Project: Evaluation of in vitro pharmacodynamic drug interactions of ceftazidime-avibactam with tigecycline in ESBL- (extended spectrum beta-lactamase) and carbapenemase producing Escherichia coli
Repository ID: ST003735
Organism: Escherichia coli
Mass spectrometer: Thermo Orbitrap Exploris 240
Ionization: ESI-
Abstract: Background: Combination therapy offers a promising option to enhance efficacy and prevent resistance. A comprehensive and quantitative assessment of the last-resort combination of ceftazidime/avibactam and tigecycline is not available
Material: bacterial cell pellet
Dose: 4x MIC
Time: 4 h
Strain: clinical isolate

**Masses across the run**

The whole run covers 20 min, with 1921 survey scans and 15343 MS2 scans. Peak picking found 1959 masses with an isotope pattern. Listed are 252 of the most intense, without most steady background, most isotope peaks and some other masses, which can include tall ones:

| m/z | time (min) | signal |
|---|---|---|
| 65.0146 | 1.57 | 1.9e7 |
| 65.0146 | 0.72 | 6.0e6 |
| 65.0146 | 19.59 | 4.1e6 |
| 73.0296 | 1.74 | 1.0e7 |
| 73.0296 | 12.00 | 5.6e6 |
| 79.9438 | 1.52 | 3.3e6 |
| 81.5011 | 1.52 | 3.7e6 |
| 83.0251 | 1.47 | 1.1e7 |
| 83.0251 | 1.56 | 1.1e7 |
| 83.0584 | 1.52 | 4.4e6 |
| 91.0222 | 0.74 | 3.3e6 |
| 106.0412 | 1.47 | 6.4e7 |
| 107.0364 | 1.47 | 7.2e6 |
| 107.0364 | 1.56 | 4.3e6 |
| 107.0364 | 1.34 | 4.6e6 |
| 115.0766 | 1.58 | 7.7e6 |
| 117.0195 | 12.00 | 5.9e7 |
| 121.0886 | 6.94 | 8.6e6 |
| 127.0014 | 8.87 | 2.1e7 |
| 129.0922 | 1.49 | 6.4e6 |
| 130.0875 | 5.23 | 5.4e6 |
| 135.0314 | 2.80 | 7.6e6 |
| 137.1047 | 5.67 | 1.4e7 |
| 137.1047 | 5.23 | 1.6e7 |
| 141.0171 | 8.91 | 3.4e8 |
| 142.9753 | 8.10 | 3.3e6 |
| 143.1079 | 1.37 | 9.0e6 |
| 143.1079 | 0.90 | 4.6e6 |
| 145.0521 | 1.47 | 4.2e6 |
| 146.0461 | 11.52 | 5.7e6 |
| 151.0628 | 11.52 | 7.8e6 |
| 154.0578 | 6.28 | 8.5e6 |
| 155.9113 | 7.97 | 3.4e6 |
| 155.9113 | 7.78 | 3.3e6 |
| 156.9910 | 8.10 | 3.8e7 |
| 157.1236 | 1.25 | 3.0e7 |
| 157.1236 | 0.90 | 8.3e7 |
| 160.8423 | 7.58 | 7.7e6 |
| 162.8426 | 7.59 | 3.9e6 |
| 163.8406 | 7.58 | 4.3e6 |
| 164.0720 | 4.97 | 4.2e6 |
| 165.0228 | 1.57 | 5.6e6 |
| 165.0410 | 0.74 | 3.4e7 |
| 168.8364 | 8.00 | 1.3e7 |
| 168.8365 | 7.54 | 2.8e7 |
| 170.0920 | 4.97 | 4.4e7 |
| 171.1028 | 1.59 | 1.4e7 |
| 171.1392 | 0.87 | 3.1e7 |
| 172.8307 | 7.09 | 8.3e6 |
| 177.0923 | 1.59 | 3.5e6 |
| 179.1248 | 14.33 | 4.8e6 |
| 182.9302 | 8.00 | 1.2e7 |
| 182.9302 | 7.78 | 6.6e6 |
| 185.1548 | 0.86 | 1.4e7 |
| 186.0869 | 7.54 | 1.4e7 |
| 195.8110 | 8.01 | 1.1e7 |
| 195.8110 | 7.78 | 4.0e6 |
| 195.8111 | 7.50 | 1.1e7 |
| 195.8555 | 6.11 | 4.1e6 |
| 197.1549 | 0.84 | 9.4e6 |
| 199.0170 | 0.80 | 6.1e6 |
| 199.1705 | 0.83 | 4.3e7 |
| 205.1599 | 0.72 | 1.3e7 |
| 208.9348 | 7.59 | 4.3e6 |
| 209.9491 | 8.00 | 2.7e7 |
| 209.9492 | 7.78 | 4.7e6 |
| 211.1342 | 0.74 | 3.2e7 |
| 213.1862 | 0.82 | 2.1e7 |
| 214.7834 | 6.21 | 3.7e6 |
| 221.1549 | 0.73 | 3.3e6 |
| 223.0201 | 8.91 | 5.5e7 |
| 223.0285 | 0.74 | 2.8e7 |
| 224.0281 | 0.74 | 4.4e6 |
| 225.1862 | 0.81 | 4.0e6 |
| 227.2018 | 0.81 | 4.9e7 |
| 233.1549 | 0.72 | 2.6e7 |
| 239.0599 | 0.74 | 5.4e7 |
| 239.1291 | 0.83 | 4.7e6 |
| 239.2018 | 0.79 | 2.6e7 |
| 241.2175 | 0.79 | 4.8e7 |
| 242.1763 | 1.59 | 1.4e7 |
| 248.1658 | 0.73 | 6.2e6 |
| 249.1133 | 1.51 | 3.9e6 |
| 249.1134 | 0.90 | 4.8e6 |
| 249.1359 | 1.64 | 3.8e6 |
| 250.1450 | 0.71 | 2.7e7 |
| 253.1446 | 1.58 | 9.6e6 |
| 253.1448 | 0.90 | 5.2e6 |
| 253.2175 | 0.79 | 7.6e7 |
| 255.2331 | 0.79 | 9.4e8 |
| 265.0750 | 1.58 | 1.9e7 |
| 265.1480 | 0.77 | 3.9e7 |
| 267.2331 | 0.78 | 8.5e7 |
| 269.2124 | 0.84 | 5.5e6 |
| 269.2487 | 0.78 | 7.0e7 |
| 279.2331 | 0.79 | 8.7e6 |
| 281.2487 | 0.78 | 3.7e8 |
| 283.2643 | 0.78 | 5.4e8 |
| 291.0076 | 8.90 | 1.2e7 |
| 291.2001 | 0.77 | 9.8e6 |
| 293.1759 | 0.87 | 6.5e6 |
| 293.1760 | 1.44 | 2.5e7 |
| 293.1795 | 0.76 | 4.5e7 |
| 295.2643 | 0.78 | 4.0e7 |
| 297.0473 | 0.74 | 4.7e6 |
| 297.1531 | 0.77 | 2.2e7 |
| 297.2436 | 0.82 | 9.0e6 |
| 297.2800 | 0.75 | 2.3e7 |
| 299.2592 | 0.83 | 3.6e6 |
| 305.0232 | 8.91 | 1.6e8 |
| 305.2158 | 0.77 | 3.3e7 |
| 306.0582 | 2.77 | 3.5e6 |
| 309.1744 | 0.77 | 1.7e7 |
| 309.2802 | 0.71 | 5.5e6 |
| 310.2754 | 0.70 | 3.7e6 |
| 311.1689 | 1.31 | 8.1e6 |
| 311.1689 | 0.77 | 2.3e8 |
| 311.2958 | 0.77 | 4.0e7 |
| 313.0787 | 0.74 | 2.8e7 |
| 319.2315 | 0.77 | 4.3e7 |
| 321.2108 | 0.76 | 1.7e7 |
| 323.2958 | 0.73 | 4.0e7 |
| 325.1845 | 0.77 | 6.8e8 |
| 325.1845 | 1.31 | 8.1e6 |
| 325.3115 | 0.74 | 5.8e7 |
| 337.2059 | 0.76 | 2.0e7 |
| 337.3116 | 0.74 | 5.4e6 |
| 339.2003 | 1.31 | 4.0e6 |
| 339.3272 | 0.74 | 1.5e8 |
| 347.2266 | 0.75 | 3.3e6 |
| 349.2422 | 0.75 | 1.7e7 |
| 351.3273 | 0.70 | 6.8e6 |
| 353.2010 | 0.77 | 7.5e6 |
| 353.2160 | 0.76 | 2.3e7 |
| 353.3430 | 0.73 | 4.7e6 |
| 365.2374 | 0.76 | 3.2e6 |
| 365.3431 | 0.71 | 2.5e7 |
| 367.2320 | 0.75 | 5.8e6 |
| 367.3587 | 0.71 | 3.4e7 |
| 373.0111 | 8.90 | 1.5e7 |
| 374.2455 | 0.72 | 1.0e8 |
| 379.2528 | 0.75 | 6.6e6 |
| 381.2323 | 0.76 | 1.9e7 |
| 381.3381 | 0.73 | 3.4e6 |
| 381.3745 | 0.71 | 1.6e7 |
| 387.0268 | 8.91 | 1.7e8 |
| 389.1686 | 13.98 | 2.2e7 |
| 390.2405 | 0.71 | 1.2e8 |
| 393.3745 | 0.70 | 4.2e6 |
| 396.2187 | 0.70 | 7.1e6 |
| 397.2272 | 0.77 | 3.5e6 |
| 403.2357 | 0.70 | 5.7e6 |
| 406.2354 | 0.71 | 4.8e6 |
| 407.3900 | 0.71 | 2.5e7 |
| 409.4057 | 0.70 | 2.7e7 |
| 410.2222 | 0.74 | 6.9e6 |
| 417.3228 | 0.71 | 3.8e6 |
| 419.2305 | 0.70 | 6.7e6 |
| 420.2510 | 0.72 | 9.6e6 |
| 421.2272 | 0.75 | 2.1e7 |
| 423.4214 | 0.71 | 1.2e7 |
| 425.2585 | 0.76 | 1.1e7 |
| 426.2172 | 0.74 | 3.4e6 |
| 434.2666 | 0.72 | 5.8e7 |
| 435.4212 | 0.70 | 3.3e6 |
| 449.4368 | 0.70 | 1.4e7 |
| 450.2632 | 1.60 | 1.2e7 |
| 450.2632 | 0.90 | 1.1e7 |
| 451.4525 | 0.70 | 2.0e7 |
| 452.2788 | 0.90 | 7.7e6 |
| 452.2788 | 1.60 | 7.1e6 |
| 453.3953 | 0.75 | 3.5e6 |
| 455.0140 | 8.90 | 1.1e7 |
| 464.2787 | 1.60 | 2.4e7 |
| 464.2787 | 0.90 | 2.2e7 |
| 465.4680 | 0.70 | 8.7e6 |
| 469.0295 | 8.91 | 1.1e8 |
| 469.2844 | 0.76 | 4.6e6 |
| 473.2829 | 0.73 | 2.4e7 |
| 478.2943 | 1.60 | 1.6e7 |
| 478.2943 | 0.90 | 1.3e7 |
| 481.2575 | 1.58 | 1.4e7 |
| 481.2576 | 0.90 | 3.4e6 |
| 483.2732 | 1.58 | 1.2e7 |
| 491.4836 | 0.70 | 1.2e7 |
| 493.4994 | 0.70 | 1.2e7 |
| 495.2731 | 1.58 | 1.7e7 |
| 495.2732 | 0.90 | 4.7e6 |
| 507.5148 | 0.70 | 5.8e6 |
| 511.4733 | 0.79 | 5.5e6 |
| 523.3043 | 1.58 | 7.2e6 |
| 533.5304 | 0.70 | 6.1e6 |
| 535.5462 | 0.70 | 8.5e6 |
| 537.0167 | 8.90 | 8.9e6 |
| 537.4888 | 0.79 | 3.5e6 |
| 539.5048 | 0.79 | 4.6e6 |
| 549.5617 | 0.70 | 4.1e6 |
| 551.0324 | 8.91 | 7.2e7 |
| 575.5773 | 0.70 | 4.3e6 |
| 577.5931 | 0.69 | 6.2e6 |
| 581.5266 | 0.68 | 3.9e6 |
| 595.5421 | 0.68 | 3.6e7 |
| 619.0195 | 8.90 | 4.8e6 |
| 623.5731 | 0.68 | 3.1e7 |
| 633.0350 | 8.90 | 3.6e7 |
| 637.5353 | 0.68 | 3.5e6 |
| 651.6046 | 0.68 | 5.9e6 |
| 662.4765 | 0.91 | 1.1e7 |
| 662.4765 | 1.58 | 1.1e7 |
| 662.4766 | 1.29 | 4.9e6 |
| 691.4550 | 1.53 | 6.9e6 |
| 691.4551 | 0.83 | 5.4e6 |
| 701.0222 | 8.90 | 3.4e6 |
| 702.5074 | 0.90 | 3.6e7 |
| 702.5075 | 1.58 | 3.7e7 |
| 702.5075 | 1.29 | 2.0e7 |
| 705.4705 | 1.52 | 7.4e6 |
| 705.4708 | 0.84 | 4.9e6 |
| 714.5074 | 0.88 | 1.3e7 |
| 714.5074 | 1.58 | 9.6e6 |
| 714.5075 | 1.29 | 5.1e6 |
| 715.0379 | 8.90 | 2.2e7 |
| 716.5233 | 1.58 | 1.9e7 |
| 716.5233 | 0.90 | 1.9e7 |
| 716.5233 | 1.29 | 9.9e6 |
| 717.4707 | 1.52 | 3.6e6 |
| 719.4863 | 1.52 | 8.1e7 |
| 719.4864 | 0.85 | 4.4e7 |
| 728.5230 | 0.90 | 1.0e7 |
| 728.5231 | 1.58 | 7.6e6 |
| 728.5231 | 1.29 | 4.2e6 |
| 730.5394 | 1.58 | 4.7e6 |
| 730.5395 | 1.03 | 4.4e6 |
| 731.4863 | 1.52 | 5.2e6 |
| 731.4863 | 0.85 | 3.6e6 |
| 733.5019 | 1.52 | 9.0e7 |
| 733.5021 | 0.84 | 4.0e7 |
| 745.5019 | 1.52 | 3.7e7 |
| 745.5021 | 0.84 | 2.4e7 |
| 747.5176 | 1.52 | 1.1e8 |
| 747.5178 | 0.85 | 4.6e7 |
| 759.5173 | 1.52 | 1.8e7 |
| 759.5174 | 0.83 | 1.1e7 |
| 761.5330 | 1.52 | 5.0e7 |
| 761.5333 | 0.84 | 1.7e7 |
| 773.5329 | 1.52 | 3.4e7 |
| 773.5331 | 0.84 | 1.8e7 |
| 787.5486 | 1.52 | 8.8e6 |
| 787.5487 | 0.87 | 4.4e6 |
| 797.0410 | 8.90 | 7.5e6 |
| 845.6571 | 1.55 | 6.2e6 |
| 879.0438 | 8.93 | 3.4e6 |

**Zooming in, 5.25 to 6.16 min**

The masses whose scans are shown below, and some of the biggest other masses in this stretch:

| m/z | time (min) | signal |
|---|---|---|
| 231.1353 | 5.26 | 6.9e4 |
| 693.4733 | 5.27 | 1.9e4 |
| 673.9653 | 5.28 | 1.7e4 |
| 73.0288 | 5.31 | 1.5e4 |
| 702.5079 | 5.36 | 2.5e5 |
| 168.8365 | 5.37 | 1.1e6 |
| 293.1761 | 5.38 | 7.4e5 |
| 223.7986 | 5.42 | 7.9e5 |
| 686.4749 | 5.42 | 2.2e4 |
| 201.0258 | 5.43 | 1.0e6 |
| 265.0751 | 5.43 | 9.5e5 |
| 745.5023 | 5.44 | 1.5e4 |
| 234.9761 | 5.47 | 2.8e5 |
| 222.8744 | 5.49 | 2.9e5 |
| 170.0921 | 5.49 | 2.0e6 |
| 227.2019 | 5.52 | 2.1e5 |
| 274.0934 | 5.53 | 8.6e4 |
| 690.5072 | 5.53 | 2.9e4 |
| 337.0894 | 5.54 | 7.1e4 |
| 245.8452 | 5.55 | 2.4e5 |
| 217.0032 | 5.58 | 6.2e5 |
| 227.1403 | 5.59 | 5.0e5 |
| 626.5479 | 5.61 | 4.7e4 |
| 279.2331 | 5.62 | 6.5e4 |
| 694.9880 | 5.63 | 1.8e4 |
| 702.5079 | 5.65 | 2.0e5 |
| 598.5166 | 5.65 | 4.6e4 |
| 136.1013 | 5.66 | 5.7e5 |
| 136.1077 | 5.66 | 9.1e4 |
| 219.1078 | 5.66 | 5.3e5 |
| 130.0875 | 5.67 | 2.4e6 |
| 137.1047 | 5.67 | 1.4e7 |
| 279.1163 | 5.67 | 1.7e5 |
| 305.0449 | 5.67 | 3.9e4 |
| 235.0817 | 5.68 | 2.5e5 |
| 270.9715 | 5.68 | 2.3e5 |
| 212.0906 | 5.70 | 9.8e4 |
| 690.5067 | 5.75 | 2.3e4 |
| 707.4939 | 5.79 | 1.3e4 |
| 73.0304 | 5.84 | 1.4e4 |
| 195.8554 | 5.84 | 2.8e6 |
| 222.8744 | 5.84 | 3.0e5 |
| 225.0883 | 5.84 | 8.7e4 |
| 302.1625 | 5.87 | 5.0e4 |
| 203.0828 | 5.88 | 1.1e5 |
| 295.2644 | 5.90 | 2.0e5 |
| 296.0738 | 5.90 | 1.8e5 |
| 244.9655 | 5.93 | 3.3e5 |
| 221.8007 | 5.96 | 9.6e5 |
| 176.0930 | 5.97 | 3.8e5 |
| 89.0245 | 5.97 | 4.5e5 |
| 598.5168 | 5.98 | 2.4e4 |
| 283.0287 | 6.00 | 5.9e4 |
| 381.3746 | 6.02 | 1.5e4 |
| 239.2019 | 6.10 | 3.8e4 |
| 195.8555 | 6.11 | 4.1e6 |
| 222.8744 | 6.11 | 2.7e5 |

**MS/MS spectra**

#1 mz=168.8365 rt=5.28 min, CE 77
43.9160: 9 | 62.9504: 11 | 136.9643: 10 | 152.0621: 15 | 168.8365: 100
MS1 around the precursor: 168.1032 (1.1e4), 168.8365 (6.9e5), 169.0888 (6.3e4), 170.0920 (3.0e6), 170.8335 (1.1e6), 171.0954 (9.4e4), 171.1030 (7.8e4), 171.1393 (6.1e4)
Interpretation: Reads as inorganic or metal-containing ion. (p = 0.65)

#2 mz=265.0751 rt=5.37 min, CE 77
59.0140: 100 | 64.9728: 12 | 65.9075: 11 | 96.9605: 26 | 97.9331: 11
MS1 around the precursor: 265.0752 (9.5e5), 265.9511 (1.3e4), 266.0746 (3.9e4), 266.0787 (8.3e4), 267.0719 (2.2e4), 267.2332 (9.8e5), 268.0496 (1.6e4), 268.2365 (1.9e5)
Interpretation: Ion C10H17O6S-, likely [M-H]- of C10H18O6S; structure open. (p = 0.72).
Fragment ions:
- 59.0140 = C2H3O2-
- 96.9605 = HO4S- loss of C10H16O2

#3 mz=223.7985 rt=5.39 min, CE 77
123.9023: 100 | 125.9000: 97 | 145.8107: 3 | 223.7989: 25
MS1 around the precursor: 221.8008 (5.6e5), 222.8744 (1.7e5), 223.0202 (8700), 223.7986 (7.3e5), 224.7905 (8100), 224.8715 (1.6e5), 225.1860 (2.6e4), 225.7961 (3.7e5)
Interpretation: Reads as inorganic or metal-containing ion. This scan alone may not settle the call. (p = 0.78)

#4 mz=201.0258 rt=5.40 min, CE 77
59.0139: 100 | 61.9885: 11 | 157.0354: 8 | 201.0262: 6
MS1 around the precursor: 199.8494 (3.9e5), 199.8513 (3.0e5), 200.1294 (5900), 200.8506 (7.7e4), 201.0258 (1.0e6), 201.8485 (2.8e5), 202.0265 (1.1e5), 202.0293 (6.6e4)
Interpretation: Candidate ion formulas, none certain: C5H5N4O5-, score 0.21. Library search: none.

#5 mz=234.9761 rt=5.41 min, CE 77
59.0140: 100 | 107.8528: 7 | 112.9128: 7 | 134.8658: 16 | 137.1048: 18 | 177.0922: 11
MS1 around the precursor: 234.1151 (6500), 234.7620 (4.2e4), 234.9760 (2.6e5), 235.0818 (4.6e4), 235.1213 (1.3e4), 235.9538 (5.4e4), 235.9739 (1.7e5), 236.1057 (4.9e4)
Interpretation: Reads as inorganic or metal-containing ion. This scan alone may not settle the call. (p = 0.78)

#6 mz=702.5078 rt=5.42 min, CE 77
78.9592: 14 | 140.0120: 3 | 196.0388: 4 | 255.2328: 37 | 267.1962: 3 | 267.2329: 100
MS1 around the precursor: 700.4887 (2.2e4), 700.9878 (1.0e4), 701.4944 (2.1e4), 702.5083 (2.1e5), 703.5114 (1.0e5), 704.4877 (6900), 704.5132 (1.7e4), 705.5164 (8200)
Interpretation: Level 3: PE 16:0_17:1 | C38H74NO8P | [M-H]-.
Fragment ions:
- 78.9592 = O3P-
- 255.2328 = C16H31O2-
- 267.2329 = C17H31O2-

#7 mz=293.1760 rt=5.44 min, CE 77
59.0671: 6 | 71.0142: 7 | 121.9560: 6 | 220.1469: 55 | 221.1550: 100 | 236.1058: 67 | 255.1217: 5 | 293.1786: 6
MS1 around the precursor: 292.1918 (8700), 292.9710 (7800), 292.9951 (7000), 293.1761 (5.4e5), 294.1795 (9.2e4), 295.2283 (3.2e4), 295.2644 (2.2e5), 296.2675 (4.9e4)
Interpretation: Precursor ion composition C17H25O4-; no structure assigned.
Fragment ions:
- 71.0142 = C3H3O2-
- 220.1469 = C14H20O2-•
- 221.1550 = C14H21O2- loss of C3H4O2
- 236.1058 = C13H16O4-•
- 293.1786 = C17H25O4- (precursor)

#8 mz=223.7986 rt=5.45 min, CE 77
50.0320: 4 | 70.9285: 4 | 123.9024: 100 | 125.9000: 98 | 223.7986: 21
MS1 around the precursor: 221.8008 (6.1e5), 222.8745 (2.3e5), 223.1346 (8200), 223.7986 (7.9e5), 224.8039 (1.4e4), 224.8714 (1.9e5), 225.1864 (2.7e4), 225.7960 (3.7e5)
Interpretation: Reads as inorganic or metal-containing ion. (p = 0.65)

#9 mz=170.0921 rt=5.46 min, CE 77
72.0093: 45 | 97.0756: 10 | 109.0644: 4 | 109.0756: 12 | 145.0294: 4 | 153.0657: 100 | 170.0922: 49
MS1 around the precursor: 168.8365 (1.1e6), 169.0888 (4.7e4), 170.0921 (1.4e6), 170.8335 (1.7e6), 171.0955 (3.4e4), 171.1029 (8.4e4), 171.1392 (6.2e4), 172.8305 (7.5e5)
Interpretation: Neutral losses: NH3 to 153.0657. Formula: undetermined. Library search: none.

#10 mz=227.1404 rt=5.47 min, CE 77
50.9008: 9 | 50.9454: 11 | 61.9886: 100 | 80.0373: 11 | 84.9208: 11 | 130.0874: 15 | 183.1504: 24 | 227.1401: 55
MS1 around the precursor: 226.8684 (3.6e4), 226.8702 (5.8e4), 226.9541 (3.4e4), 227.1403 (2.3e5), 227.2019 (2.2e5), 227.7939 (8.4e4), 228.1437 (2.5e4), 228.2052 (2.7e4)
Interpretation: Composition C11H19N2O3-; not identified further. (p = 0.99). Likely class: Carboxylic acids and derivatives.
Fragment ions:
- 80.0373 = C4H4N2-•
- 130.0874 = C6H12NO2- loss of C5H7NO
- 183.1504 = C10H19N2O- loss of CO2
- 227.1401 = C11H19N2O3- (precursor)

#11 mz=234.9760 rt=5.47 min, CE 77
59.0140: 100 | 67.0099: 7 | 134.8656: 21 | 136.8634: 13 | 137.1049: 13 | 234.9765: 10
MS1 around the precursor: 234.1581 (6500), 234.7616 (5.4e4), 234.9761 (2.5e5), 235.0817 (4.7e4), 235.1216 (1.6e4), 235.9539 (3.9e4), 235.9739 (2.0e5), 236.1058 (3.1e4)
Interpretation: Reads as inorganic or metal-containing ion. This scan alone may not settle the call. (p = 0.78)

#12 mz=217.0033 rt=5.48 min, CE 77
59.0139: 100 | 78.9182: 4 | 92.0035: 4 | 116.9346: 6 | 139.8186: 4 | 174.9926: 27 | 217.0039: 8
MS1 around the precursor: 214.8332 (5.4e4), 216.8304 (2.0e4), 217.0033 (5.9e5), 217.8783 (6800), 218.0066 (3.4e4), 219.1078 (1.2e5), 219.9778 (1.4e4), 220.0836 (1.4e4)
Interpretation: Neutral losses: C2H2O to 174.9926. Candidate ion formulas, none certain: C4H11O6P2-, score 0.46. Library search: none.

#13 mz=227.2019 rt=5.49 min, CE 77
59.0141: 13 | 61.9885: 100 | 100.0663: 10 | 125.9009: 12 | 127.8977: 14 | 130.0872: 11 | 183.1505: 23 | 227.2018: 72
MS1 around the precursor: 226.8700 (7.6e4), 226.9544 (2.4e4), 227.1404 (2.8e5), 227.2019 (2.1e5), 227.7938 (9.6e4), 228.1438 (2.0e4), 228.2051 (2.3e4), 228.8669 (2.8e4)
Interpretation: Ion formula probably C14H27O2-. Some main peaks are unassigned, so the spectrum may be mixed. The spectrum may be mixed.

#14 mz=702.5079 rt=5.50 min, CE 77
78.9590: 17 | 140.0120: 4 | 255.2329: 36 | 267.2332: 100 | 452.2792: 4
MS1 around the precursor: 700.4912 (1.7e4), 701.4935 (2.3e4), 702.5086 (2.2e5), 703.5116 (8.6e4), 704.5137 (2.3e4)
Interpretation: Lipid: PE 16:0_17:1 (C38H74NO8P, [M-H]-).
Fragment ions:
- 78.9590 = O3P-
- 140.0120 = C2H7NO4P-
- 255.2329 = C16H31O2-
- 267.2332 = C17H31O2-

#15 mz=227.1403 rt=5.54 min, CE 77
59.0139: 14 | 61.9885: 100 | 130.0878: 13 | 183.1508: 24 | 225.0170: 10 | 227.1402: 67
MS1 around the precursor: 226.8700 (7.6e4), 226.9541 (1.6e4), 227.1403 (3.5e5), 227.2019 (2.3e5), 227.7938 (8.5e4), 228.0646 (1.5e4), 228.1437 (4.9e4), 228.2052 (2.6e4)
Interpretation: Composition C11H19N2O3-; not identified further. (p = 0.99). Likely class: Carboxylic acids and derivatives.
Fragment ions:
- 59.0139 = C2H3O2- loss of C9H16N2O
- 130.0878 = C6H12NO2- loss of C5H7NO
- 183.1508 = C10H19N2O- loss of CO2
- 227.1402 = C11H19N2O3- (precursor)

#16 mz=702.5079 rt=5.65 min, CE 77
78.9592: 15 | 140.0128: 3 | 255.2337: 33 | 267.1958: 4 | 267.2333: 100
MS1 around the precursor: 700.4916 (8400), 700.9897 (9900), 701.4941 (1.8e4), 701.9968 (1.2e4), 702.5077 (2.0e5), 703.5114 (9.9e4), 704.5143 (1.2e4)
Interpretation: The fragments point to phosphatidylethanolamine: PE 16:0_17:1, C38H74NO8P, [M-H]-.
Fragment ions:
- 78.9592 = O3P-
- 255.2337 = C16H31O2-
- 267.2333 = C17H31O2-

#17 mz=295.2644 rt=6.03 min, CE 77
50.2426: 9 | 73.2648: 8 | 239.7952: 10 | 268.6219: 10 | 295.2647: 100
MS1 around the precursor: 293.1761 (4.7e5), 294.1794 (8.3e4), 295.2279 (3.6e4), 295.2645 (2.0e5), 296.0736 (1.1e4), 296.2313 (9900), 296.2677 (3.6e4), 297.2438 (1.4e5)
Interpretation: Composition C19H35O2-; not identified further. This scan alone may not settle the call.

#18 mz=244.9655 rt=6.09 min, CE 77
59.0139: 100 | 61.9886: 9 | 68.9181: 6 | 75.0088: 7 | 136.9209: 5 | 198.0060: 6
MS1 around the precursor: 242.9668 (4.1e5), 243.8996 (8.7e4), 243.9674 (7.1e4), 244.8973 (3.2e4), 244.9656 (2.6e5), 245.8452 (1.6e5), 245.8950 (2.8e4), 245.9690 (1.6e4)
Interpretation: Formula: undetermined. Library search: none.

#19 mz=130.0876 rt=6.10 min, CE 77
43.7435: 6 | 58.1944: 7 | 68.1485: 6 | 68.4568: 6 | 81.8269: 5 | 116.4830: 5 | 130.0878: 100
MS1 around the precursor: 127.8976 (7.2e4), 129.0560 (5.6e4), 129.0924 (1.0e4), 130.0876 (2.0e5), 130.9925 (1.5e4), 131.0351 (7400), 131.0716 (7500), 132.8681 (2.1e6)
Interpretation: Composition C6H12NO2-; not identified further. This scan alone may not settle the call.

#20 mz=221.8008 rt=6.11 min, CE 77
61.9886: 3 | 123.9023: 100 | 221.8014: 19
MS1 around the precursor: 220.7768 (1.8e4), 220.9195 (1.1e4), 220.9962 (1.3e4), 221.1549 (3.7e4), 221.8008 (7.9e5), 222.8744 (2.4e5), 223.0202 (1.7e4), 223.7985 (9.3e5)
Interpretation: Reads as inorganic or metal-containing ion. (p = 0.65)

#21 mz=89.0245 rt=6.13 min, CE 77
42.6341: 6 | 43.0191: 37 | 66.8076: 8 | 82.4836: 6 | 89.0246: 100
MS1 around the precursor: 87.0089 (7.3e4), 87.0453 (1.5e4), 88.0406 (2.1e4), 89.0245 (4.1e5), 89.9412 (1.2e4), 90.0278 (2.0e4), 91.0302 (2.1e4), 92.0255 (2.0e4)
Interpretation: Composition C3H5O3-; not identified further. This scan alone may not settle the call. (p = 0.98).
Fragment ions:
- 43.0191 = C2H3O- loss of CH2O2
- 89.0246 = C3H5O3- (precursor)

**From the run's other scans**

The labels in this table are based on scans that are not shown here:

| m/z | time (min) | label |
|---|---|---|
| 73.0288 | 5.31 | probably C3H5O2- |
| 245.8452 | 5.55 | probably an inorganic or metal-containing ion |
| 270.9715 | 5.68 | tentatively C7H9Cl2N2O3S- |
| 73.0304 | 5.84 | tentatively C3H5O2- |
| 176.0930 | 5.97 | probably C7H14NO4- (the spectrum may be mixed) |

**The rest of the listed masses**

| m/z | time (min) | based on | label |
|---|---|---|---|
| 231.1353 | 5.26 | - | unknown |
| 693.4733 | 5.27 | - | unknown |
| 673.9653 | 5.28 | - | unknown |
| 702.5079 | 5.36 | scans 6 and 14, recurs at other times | PE 16:0_17:1, C38H74NO8P [M-H]- (perhaps background, or a peak's tail) |
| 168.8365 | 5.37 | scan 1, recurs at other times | probably an inorganic or metal-containing ion (perhaps background, or a peak's tail) |
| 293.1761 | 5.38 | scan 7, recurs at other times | C17H25O4- (perhaps background, or a peak's tail) |
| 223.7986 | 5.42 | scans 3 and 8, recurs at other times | probably an inorganic or metal-containing ion (perhaps background, or a peak's tail) |
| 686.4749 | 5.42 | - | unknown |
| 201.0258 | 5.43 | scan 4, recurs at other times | unknown (perhaps background, or a peak's tail) |
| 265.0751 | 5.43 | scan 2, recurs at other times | probably C10H18O6S [M-H]- (perhaps background, or a peak's tail) |
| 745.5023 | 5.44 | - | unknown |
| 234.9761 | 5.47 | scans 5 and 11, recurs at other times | probably an inorganic or metal-containing ion (perhaps background, or a peak's tail) |
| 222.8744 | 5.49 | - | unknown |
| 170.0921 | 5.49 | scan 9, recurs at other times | unknown (perhaps background, or a peak's tail) |
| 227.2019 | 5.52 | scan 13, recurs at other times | tentatively C14H27O2- (the spectrum may be mixed) (perhaps background, or a peak's tail) |
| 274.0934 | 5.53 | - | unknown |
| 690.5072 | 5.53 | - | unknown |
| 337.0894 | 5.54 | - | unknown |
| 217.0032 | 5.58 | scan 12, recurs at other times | unknown (perhaps background, or a peak's tail) |
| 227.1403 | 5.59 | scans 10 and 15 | C11H19N2O3- |
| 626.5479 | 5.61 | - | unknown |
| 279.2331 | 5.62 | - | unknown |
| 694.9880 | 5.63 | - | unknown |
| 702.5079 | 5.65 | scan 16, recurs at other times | PE 16:0_17:1, C38H74NO8P [M-H]- (perhaps background, or a peak's tail) |
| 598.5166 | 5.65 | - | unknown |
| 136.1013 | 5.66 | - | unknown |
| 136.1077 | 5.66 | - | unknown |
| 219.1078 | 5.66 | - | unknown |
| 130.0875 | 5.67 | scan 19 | probably C6H12NO2- |
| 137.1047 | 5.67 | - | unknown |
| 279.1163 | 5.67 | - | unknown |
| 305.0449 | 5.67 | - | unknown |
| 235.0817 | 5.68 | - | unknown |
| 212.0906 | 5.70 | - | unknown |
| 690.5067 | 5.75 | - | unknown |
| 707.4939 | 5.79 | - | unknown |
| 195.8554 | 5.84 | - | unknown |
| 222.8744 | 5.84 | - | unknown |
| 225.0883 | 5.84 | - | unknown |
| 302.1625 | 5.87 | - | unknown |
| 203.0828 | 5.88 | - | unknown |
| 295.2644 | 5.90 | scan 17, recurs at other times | probably C19H35O2- (perhaps background, or a peak's tail) |
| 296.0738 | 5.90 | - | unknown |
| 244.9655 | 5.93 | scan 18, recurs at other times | unknown (perhaps background, or a peak's tail) |
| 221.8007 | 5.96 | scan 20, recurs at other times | probably an inorganic or metal-containing ion (perhaps background, or a peak's tail) |
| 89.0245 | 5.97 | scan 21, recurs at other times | probably C3H5O3- (perhaps background, or a peak's tail) |
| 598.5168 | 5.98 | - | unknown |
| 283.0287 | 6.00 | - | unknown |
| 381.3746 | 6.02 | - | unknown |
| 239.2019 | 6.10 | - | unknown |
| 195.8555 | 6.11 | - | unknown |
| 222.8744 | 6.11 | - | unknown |